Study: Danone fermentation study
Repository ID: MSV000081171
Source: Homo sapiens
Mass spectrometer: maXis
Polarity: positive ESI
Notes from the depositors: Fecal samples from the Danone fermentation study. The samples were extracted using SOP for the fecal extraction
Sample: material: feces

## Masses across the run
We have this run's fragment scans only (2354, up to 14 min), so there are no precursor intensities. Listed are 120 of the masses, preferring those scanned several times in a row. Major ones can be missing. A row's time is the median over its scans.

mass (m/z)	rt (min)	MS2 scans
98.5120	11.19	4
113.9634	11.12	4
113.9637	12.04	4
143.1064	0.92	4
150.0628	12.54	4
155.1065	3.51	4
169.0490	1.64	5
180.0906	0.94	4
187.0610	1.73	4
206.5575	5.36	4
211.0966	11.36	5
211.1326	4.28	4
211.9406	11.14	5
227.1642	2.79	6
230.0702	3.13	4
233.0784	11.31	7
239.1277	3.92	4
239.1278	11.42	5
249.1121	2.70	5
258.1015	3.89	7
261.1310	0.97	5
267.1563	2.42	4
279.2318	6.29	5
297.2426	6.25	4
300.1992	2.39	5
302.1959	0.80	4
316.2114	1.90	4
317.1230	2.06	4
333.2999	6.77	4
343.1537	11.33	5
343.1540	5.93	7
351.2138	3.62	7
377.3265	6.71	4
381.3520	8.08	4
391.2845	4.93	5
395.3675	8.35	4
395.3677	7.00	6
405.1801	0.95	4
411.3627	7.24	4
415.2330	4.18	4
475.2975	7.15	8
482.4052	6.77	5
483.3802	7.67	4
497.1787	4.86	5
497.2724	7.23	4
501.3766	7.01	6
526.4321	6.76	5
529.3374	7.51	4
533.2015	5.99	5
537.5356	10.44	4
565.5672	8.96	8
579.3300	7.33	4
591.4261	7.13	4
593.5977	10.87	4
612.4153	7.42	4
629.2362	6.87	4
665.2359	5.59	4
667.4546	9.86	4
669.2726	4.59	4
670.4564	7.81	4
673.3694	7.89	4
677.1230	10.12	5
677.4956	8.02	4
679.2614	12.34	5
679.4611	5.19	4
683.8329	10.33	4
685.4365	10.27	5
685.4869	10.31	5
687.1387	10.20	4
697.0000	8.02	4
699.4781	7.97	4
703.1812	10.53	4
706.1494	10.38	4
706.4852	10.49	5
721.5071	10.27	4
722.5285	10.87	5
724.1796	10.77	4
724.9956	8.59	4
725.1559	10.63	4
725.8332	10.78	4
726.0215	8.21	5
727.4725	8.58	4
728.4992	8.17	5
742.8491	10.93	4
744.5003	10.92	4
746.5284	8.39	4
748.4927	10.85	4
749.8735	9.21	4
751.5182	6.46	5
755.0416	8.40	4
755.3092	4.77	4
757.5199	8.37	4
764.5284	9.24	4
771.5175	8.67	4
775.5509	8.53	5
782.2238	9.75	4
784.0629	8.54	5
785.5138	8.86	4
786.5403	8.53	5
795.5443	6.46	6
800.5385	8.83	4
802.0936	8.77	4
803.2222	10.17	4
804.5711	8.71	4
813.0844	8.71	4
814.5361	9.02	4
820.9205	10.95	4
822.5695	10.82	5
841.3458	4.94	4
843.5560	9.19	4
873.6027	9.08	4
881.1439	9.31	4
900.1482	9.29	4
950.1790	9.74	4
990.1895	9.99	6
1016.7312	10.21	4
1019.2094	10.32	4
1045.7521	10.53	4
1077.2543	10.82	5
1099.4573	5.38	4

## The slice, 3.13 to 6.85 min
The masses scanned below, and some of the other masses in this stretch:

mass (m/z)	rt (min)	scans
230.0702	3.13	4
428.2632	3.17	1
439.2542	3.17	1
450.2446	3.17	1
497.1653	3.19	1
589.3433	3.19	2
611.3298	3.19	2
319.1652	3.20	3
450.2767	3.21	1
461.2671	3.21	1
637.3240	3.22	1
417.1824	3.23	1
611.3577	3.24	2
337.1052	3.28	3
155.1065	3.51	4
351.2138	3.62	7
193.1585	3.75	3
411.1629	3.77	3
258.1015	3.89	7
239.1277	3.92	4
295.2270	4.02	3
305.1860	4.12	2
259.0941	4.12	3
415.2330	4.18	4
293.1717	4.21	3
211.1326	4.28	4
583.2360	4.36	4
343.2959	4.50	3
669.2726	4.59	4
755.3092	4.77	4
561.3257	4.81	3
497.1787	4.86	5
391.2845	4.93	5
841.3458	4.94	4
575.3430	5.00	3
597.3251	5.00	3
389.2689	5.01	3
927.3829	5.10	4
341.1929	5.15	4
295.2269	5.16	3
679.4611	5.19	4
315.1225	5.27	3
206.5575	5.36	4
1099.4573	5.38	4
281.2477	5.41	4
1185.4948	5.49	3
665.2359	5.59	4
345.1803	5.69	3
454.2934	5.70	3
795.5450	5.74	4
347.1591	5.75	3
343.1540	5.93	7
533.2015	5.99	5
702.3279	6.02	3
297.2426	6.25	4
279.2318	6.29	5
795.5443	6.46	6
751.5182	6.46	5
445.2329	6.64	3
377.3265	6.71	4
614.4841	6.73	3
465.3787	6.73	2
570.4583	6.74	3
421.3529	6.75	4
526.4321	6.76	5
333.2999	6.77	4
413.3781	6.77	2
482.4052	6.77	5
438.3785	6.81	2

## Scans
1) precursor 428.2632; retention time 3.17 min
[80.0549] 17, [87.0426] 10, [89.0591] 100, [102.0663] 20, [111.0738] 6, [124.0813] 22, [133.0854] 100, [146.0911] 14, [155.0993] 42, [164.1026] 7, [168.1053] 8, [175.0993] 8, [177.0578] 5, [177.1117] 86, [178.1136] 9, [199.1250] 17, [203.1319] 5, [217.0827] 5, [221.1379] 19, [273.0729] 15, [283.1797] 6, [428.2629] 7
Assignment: Ion formula probably C22H38NO7+. A better scan would help confirm this. (p = 0.81).
Peaks:
  89.0591: C4H9O2+
  133.0854: C6H13O3+
  177.1117: C8H17O4+
  221.1379: C10H21O5+
  428.2629: C22H38NO7+ precursor

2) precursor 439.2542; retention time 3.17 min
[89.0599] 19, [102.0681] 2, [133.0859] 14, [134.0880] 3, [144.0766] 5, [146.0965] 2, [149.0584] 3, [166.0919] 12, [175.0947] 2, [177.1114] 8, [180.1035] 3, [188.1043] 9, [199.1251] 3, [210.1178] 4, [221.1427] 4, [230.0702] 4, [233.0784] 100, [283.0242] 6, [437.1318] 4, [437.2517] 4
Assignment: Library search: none. No confident formula. By mass alone: 144.0766 C5H10N3O2+, 89.0599 C4H9O2+.

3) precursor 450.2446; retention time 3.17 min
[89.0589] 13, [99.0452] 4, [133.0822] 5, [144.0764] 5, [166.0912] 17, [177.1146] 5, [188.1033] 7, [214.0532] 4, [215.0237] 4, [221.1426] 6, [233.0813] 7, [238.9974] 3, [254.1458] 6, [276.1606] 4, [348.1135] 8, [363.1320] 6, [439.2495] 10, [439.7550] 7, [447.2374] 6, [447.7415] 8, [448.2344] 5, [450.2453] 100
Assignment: Ion formula probably C22H37NNaO7+. This ion alone may not settle the call.

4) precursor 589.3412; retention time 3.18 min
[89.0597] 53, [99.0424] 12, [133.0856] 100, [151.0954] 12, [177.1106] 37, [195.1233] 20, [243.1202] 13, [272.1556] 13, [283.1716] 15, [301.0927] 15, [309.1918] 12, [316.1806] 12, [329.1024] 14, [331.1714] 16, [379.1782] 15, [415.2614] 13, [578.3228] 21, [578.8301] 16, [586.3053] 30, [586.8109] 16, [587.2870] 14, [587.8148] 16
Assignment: Ion formula probably C26H53O14+. A better scan would help confirm this.

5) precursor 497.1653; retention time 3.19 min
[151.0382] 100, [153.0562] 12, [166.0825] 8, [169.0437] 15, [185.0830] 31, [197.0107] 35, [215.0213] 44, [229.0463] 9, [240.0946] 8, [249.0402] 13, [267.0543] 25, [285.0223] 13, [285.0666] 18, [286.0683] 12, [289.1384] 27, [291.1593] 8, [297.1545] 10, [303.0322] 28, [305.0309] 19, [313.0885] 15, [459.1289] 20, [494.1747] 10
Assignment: The ion is C23H29O12+. A better scan would help confirm this. Much of the strong signal is not assigned to this ion.

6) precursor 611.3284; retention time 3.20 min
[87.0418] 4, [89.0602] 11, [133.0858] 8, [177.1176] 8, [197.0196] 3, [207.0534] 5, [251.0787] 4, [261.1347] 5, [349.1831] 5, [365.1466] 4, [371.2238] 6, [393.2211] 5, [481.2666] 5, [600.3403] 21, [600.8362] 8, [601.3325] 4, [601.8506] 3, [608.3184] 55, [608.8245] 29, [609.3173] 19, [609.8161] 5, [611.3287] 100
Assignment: Ion formula probably C26H52NaO14+. This ion alone may not settle the call.

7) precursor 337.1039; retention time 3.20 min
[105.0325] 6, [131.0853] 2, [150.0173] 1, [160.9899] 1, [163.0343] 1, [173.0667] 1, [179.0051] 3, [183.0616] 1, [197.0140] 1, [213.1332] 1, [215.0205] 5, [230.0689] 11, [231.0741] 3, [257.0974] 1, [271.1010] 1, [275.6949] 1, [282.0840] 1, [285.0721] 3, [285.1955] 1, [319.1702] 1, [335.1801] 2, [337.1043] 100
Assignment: Ion formula probably C18H18NaO5+. A better scan would help confirm this.

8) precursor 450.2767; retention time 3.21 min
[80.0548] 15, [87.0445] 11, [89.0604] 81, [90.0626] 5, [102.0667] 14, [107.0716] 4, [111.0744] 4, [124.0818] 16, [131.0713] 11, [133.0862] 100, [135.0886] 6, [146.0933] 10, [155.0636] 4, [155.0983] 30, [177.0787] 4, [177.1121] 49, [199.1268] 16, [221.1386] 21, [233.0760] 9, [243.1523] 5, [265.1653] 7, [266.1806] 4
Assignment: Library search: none. No confident formula. By mass alone: 133.0862 C6H13O3+, 89.0604 C4H9O2+, 87.0445 C4H7O2+.

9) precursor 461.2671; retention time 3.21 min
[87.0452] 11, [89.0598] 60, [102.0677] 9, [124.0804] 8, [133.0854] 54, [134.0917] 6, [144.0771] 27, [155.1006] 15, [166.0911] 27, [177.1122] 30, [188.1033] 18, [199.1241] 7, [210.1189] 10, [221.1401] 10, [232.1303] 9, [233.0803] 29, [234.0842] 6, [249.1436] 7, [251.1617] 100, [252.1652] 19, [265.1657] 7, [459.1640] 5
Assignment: Ion formula probably C25H37N2O6+. A better scan would help confirm this. (p = 0.64).
Peaks:
  233.0803: C13H13O4+
  249.1436: C10H21N2O5+
  265.1657: C12H25O6+

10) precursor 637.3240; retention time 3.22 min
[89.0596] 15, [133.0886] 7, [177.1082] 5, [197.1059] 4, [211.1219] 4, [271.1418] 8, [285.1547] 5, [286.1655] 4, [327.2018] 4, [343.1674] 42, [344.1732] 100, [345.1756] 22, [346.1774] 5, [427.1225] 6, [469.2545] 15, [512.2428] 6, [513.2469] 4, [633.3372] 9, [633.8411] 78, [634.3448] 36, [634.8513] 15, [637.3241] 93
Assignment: Ion formula probably C34H45N4O8+. This ion alone may not settle the call. (p = 0.70).
Peaks:
  211.1219: C14H15N2+
  286.1655: C14H24NO5+
  344.1732: C19H24N2O4+•
  427.1225: C20H19N4O7+
  469.2545: C23H37N2O8+
  512.2428: C32H34NO5+
  637.3241: C34H45N4O8+ precursor

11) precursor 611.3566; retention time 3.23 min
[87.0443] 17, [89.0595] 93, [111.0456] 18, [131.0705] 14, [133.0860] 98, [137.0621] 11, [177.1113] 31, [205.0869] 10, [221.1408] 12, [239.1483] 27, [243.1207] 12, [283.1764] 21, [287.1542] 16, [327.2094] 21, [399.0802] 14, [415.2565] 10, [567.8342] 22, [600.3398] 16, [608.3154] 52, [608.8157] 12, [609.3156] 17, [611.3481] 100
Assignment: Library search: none. No confident formula. By mass alone: 133.0860 C6H13O3+, 131.0705 C6H11O3+, 89.0595 C4H9O2+, 87.0443 C4H7O2+.

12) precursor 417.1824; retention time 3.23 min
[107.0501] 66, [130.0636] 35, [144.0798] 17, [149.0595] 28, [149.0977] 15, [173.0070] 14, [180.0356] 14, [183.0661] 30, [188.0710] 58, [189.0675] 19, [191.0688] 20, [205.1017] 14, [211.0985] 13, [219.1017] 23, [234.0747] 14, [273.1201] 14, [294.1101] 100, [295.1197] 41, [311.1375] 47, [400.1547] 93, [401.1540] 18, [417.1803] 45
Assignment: Ion C25H25N2O4+, likely [M+H]+ of C25H24N2O4; structure open. A better scan would help confirm this. (p = 0.77).
Peaks:
  107.0501: C7H7O+
  144.0798: C10H10N+
  149.0595: C9H9O2+
  183.0661: C9H11O4+
  188.0710: C11H10NO2+
  205.1017: C16H13+
  211.0985: C14H13NO+•
  219.1017: C13H15O3+
  234.0747: C12H12NO4+
  295.1197: C18H17NO3+•
  311.1375: C18H19N2O3+
  400.1547: C25H22NO4+ loss of NH3
  417.1803: C25H25N2O4+ precursor

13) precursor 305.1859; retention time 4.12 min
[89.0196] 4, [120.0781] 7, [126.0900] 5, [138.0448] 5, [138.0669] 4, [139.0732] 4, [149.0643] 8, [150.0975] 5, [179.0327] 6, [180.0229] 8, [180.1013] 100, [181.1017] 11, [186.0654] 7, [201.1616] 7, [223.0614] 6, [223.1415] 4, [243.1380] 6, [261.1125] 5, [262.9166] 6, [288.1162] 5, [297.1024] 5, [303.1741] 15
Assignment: Ion C17H25N2O3+, likely [M+H]+ of C17H24N2O3; structure open. (p = 0.84).
Peaks:
  180.1013: C10H14NO2+
  243.1380: C16H19O2+ loss of CH6N2O

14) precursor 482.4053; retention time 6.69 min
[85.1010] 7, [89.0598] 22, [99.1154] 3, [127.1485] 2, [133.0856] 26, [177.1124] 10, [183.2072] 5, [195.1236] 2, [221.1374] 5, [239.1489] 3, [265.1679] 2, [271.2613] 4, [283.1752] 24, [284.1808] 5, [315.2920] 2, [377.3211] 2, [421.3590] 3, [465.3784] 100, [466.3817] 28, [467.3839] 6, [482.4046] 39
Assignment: Ion C25H56NO7+, likely [M+NH4]+ of C25H52O7; structure open. (p = 0.90). Class: Organooxygen compounds.
Peaks:
  85.1010: C6H13+
  283.1752: C12H27O7+
  465.3784: C25H53O7+ loss of NH3
  482.4046: C25H56NO7+ precursor
Structure candidates for C25H52O7 [M+NH4]+, most likely first:
  CCCCCCCCCCCCCOCCOCCOCCOCCOCCOCCO (33%)
  CC(C)CCCCCCCCCCOCCOCCOCCOCCOCCOCCO (15%)
  not listed (52%)

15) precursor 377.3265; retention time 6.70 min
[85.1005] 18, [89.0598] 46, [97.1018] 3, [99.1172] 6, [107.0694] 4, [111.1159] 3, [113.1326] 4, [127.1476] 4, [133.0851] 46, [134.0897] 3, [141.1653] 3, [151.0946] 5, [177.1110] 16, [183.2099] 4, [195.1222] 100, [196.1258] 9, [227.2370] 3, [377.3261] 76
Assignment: Ion C21H45O5+, likely [M+H]+ of C21H44O5; structure open. (p = 0.99). Class: Organooxygen compounds.
Peaks:
  85.1005: C6H13+
  99.1172: C7H15+
  113.1326: C8H17+
  183.2099: C13H27+
  195.1222: C8H19O5+
  377.3261: C21H45O5+ precursor
Structure candidates for C21H44O5 [M+H]+, most likely first:
  2-[2-[2-(2-tridecoxyethoxy)ethoxy]ethoxy]ethanol, CCCCCCCCCCCCCOCCOCCOCCOCCO (43%)
  2-[2-[2-[2-(11-methyldodecoxy)ethoxy]ethoxy]ethoxy]ethanol, CC(C)CCCCCCCCCCOCCOCCOCCOCCO (5%)
  not listed (52%)

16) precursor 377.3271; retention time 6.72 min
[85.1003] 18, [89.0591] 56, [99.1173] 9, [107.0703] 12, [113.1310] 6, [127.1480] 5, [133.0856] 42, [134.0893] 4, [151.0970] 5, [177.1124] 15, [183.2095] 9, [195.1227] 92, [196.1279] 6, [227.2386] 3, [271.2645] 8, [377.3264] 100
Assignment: Ion C21H45O5+, likely [M+H]+ of C21H44O5; structure open. (p = 0.99). Class: Organooxygen compounds.
Peaks:
  85.1003: C6H13+
  99.1173: C7H15+
  107.0703: C4H11O3+
  127.1480: C9H19+
  151.0970: C6H15O4+
  195.1227: C8H19O5+
  271.2645: C17H35O2+
  377.3264: C21H45O5+ precursor
Structure candidates for C21H44O5 [M+H]+, most likely first:
  2-[2-[2-(2-tridecoxyethoxy)ethoxy]ethoxy]ethanol, CCCCCCCCCCCCCOCCOCCOCCOCCO (43%)
  2-[2-[2-[2-(11-methyldodecoxy)ethoxy]ethoxy]ethoxy]ethanol, CC(C)CCCCCCCCCCOCCOCCOCCOCCO (5%)
  not listed (52%)

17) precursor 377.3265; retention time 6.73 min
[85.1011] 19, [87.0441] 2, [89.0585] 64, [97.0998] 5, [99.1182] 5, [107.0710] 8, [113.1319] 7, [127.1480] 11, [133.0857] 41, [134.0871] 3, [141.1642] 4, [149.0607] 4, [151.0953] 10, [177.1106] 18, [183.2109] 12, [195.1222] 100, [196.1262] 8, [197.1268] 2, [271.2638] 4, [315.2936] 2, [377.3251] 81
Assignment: Ion C21H45O5+, likely [M+H]+ of C21H44O5; structure open. (p = 0.98). Class: Organooxygen compounds.
Peaks:
  85.1011: C6H13+
  107.0710: C4H11O3+
  113.1319: C8H17+
  127.1480: C9H19+
  141.1642: C10H21+
  183.2109: C13H27+
  195.1222: C8H19O5+
  271.2638: C17H35O2+
  377.3251: C21H45O5+ precursor
Structure candidates for C21H44O5 [M+H]+, most likely first:
  2-[2-[2-(2-tridecoxyethoxy)ethoxy]ethoxy]ethanol, CCCCCCCCCCCCCOCCOCCOCCOCCO (43%)
  2-[2-[2-[2-(11-methyldodecoxy)ethoxy]ethoxy]ethoxy]ethanol, CC(C)CCCCCCCCCCOCCOCCOCCOCCO (5%)
  not listed (52%)

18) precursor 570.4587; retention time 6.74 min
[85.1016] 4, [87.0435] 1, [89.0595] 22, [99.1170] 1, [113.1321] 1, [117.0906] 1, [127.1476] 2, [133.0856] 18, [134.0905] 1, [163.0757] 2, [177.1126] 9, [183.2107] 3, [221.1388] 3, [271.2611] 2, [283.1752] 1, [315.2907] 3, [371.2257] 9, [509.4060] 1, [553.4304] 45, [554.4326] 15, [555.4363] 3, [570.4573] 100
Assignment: Ion C29H64NO9+, likely [M+NH4]+ of C29H60O9; structure open. (p = 0.97). Class: Organooxygen compounds.
Peaks:
  85.1016: C6H13+
  89.0595: C4H9O2+
  133.0856: C6H13O3+
  163.0757: C10H11O2+
  177.1126: C8H17O4+
  183.2107: C13H27+
  221.1388: C10H21O5+
  371.2257: C16H35O9+
  553.4304: C29H61O9+ loss of NH3
  570.4573: C29H64NO9+ precursor
Structure candidates for C29H60O9 [M+NH4]+, most likely first:
  CCCCCCCCCCCCCOCCOCCOCCOCCOCCOCCOCCOCCO (33%)
  CC(C)CCCCCCCCCCOCCOCCOCCOCCOCCOCCOCCOCCO (7%)
  not listed (60%)

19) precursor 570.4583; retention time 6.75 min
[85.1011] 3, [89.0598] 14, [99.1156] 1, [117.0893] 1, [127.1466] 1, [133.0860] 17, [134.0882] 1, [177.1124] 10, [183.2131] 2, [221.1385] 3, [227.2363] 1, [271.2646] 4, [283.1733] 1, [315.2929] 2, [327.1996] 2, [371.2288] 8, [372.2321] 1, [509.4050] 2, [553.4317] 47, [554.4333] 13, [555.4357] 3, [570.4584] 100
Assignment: Ion C29H64NO9+, likely [M+NH4]+ of C29H60O9; structure open. (p = 0.97). Class: Organooxygen compounds.
Peaks:
  85.1011: C6H13+
  89.0598: C4H9O2+
  133.0860: C6H13O3+
  177.1124: C8H17O4+
  221.1385: C10H21O5+
  271.2646: C17H35O2+
  371.2288: C16H35O9+
  553.4317: C29H61O9+ loss of NH3
  570.4584: C29H64NO9+ precursor
Structure candidates for C29H60O9 [M+NH4]+, most likely first:
  CCCCCCCCCCCCCOCCOCCOCCOCCOCCOCCOCCOCCO (33%)
  CC(C)CCCCCCCCCCOCCOCCOCCOCCOCCOCCOCCOCCO (7%)
  not listed (60%)

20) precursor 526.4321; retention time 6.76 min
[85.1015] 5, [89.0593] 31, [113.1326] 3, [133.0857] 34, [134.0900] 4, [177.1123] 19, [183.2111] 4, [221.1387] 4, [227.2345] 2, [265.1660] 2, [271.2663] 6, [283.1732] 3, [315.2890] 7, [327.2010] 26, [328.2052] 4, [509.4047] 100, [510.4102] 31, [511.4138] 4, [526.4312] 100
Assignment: Ion C27H60NO8+, likely [M+NH4]+ of C27H56O8; structure open. (p = 0.92). Class: Organooxygen compounds.
Peaks:
  85.1015: C6H13+
  183.2111: C13H27+
  327.2010: C14H31O8+
  509.4047: C27H57O8+ loss of NH3
  526.4312: C27H60NO8+ precursor
Structure candidates for C27H56O8 [M+NH4]+, most likely first:
  CCCCCCCCCCCCCOCCOCCOCCOCCOCCOCCOCCO (23%)
  CC(C)CCCCCCCCCCOCCOCCOCCOCCOCCOCCOCCO (16%)
  not listed (61%)

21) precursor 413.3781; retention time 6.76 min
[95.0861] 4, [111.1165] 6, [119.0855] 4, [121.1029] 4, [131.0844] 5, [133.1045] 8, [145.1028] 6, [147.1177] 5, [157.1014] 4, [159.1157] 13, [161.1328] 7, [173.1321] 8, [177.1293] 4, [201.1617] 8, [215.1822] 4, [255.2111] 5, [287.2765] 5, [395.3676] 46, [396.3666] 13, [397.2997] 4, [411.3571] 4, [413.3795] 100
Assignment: The ion is C29H49O+. (p = 1.00). Class: Steroids and steroid derivatives.
Peaks:
  95.0861: C7H11+
  111.1165: C8H15+
  119.0855: C9H11+
  147.1177: C11H15+
  157.1014: C12H13+
  161.1328: C12H17+
  173.1321: C13H17+
  255.2111: C19H27+
  395.3676: C29H47+ loss of H2O
  413.3795: C29H49O+ precursor
Structure candidates for C29H48O [M+H]+, most likely first:
  CC(C)C(C=CCC1CCC2C3CC=C4CC(O)CCC4(C)C3CCC12C)C(C)C (11%)
  CCC(CCC(C)C1CCC2C3CC=C4C=CCC(O)C4(C)C3CCC12C)C(C)C (4%)
  not listed (85%)

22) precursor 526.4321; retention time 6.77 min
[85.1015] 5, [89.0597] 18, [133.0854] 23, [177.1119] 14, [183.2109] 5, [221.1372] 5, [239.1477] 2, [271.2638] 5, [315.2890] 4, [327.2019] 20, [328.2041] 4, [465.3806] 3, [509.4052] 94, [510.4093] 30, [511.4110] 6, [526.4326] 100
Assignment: Ion C27H60NO8+, likely [M+NH4]+ of C27H56O8; structure open. (p = 0.92). Class: Organooxygen compounds.
Peaks:
  85.1015: C6H13+
  183.2109: C13H27+
  271.2638: C17H35O2+
  327.2019: C14H31O8+
  509.4052: C27H57O8+ loss of NH3
  526.4326: C27H60NO8+ precursor
Structure candidates for C27H56O8 [M+NH4]+, most likely first:
  CCCCCCCCCCCCCOCCOCCOCCOCCOCCOCCOCCO (23%)
  CC(C)CCCCCCCCCCOCCOCCOCCOCCOCCOCCOCCO (16%)
  not listed (61%)

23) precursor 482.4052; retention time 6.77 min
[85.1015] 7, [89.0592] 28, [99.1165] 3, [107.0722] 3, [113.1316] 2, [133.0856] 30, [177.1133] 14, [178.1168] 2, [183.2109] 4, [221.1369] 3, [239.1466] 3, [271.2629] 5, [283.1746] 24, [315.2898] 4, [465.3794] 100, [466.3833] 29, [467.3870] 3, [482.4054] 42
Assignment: Ion C25H56NO7+, likely [M+NH4]+ of C25H52O7; structure open. (p = 0.90). Class: Organooxygen compounds.
Peaks:
  85.1015: C6H13+
  283.1746: C12H27O7+
  465.3794: C25H53O7+ loss of NH3
  482.4054: C25H56NO7+ precursor
Structure candidates for C25H52O7 [M+NH4]+, most likely first:
  CCCCCCCCCCCCCOCCOCCOCCOCCOCCOCCO (33%)
  CC(C)CCCCCCCCCCOCCOCCOCCOCCOCCOCCO (15%)
  not listed (52%)

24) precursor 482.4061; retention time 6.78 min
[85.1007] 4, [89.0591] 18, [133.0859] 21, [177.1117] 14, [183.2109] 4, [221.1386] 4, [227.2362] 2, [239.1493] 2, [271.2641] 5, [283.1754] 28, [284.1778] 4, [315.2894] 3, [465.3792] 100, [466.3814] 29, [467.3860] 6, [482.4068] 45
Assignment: Ion C25H56NO7+, likely [M+NH4]+ of C25H52O7; structure open. (p = 0.90). Class: Organooxygen compounds.
Peaks:
  283.1754: C12H27O7+
  465.3792: C25H53O7+ loss of NH3
  482.4068: C25H56NO7+ precursor
Structure candidates for C25H52O7 [M+NH4]+, most likely first:
  CCCCCCCCCCCCCOCCOCCOCCOCCOCCOCCO (33%)
  CC(C)CCCCCCCCCCOCCOCCOCCOCCOCCOCCO (15%)
  not listed (52%)

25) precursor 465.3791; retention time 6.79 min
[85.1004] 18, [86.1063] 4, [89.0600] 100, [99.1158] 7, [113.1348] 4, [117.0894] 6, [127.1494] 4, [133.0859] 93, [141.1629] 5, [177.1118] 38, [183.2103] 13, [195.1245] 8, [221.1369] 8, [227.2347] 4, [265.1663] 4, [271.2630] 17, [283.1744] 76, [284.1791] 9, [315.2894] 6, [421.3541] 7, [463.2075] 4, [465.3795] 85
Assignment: Comes out with scan 14, and together they fit one molecule, C25H52O7, as [M+NH4]+ there and [M+H]+ here. So this ion is probably C25H53O7+.
Peaks:
  85.1004: C6H13+
  99.1158: C7H15+
  141.1629: C10H21+
  183.2103: C13H27+
  271.2630: C17H35O2+
  283.1744: C12H27O7+
  315.2894: C19H39O3+
  421.3541: C23H49O6+ loss of C2H4O
  465.3795: C25H53O7+ precursor
Structure candidates for C25H52O7 [M+H]+, most likely first:
  CCCCCCCCCCCCCOCCOCCOCCOCCOCCOCCO (34%)
  CC(C)CCCCCCCCCCOCCOCCOCCOCCOCCOCCO (13%)
  not listed (53%)

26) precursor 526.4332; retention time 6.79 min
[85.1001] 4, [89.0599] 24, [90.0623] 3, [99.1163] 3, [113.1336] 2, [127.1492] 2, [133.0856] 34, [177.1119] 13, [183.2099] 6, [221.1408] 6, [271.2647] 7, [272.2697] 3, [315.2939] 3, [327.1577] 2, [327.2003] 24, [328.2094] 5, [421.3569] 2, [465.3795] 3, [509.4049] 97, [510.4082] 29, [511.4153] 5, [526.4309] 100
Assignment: Ion C27H60NO8+, likely [M+NH4]+ of C27H56O8; structure open. (p = 0.91). Class: Organooxygen compounds.
Peaks:
  183.2099: C13H27+
  327.2003: C14H31O8+
  509.4049: C27H57O8+ loss of NH3
  526.4309: C27H60NO8+ precursor
Structure candidates for C27H56O8 [M+NH4]+, most likely first:
  CCCCCCCCCCCCCOCCOCCOCCOCCOCCOCCOCCO (23%)
  CC(C)CCCCCCCCCCOCCOCCOCCOCCOCCOCCOCCO (16%)
  not listed (61%)

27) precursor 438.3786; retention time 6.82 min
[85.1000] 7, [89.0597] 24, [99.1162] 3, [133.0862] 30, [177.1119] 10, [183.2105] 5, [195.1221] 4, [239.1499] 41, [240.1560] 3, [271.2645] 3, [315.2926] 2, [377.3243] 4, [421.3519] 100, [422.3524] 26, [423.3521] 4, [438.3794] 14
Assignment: Ion C23H52NO6+, likely [M+NH4]+ of C23H48O6; structure open. (p = 0.97). Class: Organooxygen compounds.
Peaks:
  183.2105: C13H27+
  195.1221: C8H19O5+
  239.1499: C10H23O6+
  377.3243: C21H45O5+ loss of C2H7NO
  421.3519: C23H49O6+ loss of NH3
  438.3794: C23H52NO6+ precursor
Structure candidates for C23H48O6 [M+NH4]+, most likely first:
  2-[2-[2-[2-(2-tridecoxyethoxy)ethoxy]ethoxy]ethoxy]ethanol, CCCCCCCCCCCCCOCCOCCOCCOCCOCCO (37%)
  CCCCCCCCCCC(C)COCCOCCOCCOCCOCCO (in silico) (3%)
  not listed (60%)

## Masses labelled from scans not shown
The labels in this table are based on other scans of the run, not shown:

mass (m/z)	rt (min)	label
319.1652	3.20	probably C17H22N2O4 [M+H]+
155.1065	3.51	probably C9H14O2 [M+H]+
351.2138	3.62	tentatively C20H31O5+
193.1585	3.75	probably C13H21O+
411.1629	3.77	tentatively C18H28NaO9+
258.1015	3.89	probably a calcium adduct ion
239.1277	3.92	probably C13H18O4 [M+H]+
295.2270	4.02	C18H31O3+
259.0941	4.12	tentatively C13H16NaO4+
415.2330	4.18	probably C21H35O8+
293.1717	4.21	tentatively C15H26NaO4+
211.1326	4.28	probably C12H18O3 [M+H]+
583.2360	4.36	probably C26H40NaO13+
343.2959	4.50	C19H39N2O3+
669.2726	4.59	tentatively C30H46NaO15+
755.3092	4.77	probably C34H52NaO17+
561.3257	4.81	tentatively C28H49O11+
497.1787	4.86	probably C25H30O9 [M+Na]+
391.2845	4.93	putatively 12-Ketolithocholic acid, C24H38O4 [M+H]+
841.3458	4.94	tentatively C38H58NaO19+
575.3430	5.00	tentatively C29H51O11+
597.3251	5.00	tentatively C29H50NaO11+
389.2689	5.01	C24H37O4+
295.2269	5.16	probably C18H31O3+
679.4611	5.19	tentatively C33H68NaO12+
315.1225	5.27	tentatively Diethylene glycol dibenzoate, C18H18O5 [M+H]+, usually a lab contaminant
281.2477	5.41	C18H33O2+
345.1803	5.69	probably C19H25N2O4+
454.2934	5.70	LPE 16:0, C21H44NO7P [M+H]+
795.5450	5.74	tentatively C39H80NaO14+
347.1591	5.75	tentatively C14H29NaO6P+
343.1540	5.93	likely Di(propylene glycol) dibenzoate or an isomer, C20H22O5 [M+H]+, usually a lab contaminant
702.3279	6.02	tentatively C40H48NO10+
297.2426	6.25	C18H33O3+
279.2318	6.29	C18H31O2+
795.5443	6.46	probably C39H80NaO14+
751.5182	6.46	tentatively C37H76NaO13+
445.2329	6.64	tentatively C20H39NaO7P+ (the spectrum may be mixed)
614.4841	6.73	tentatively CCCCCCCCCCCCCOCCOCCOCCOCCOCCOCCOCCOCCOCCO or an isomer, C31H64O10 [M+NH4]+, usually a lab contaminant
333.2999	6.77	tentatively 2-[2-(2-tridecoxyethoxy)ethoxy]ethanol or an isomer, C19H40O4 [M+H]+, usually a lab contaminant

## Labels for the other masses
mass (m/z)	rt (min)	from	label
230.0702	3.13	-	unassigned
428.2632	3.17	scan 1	tentatively C22H38NO7+, in a PEG-type series, so probably a contaminant
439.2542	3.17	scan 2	unassigned
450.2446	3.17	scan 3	tentatively C22H37NNaO7+
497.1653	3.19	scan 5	probably C23H29O12+ (the spectrum may be mixed)
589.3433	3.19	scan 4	tentatively C26H53O14+
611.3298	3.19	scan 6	tentatively C26H52NaO14+, in a PEG-type series, so probably a contaminant
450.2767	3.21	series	probably a PEG-type polymer or detergent, one of a series with steps of C2H4O
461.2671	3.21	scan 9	tentatively C25H37N2O6+
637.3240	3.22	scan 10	tentatively C34H45N4O8+
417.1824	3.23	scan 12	probably C25H24N2O4 [M+H]+
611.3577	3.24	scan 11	unassigned
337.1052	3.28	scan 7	tentatively C18H18NaO5+
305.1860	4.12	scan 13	probably C17H24N2O3 [M+H]+
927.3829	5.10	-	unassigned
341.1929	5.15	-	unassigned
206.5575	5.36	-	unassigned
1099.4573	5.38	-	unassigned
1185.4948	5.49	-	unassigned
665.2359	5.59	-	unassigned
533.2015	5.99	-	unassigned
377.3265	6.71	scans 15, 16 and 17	probably C21H44O5 [M+H]+, in a PEG-type series, so probably a contaminant
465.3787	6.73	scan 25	probably C25H52O7 [M+H]+, in a PEG-type series, so probably a contaminant
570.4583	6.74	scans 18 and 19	probably C29H60O9 [M+NH4]+, in a PEG-type series, so probably a contaminant
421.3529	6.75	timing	probably [M+H]+ of the molecule that gives 438.3785 (C23H48O6), in a PEG-type series, so probably a contaminant
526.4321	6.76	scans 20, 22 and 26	probably C27H56O8 [M+NH4]+, in a PEG-type series, so probably a contaminant
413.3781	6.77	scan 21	C29H49O+
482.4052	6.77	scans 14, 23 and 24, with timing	probably [M+NH4]+ of the molecule that gives 465.3787 (C25H52O7), in a PEG-type series, so probably a contaminant
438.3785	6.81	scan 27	probably C23H48O6 [M+NH4]+, in a PEG-type series, so probably a contaminant

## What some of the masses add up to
- At 6.73 min, 2 masses probably come from one molecule, C25H52O7, in a PEG-type series, so probably a contaminant: 465.3787 [M+H]+ and 482.4052 [M+NH4]+.
- At 6.81 min, 2 masses probably come from one molecule, C23H48O6, in a PEG-type series, so probably a contaminant: 438.3785 [M+NH4]+ and 421.3529 [M+H]+.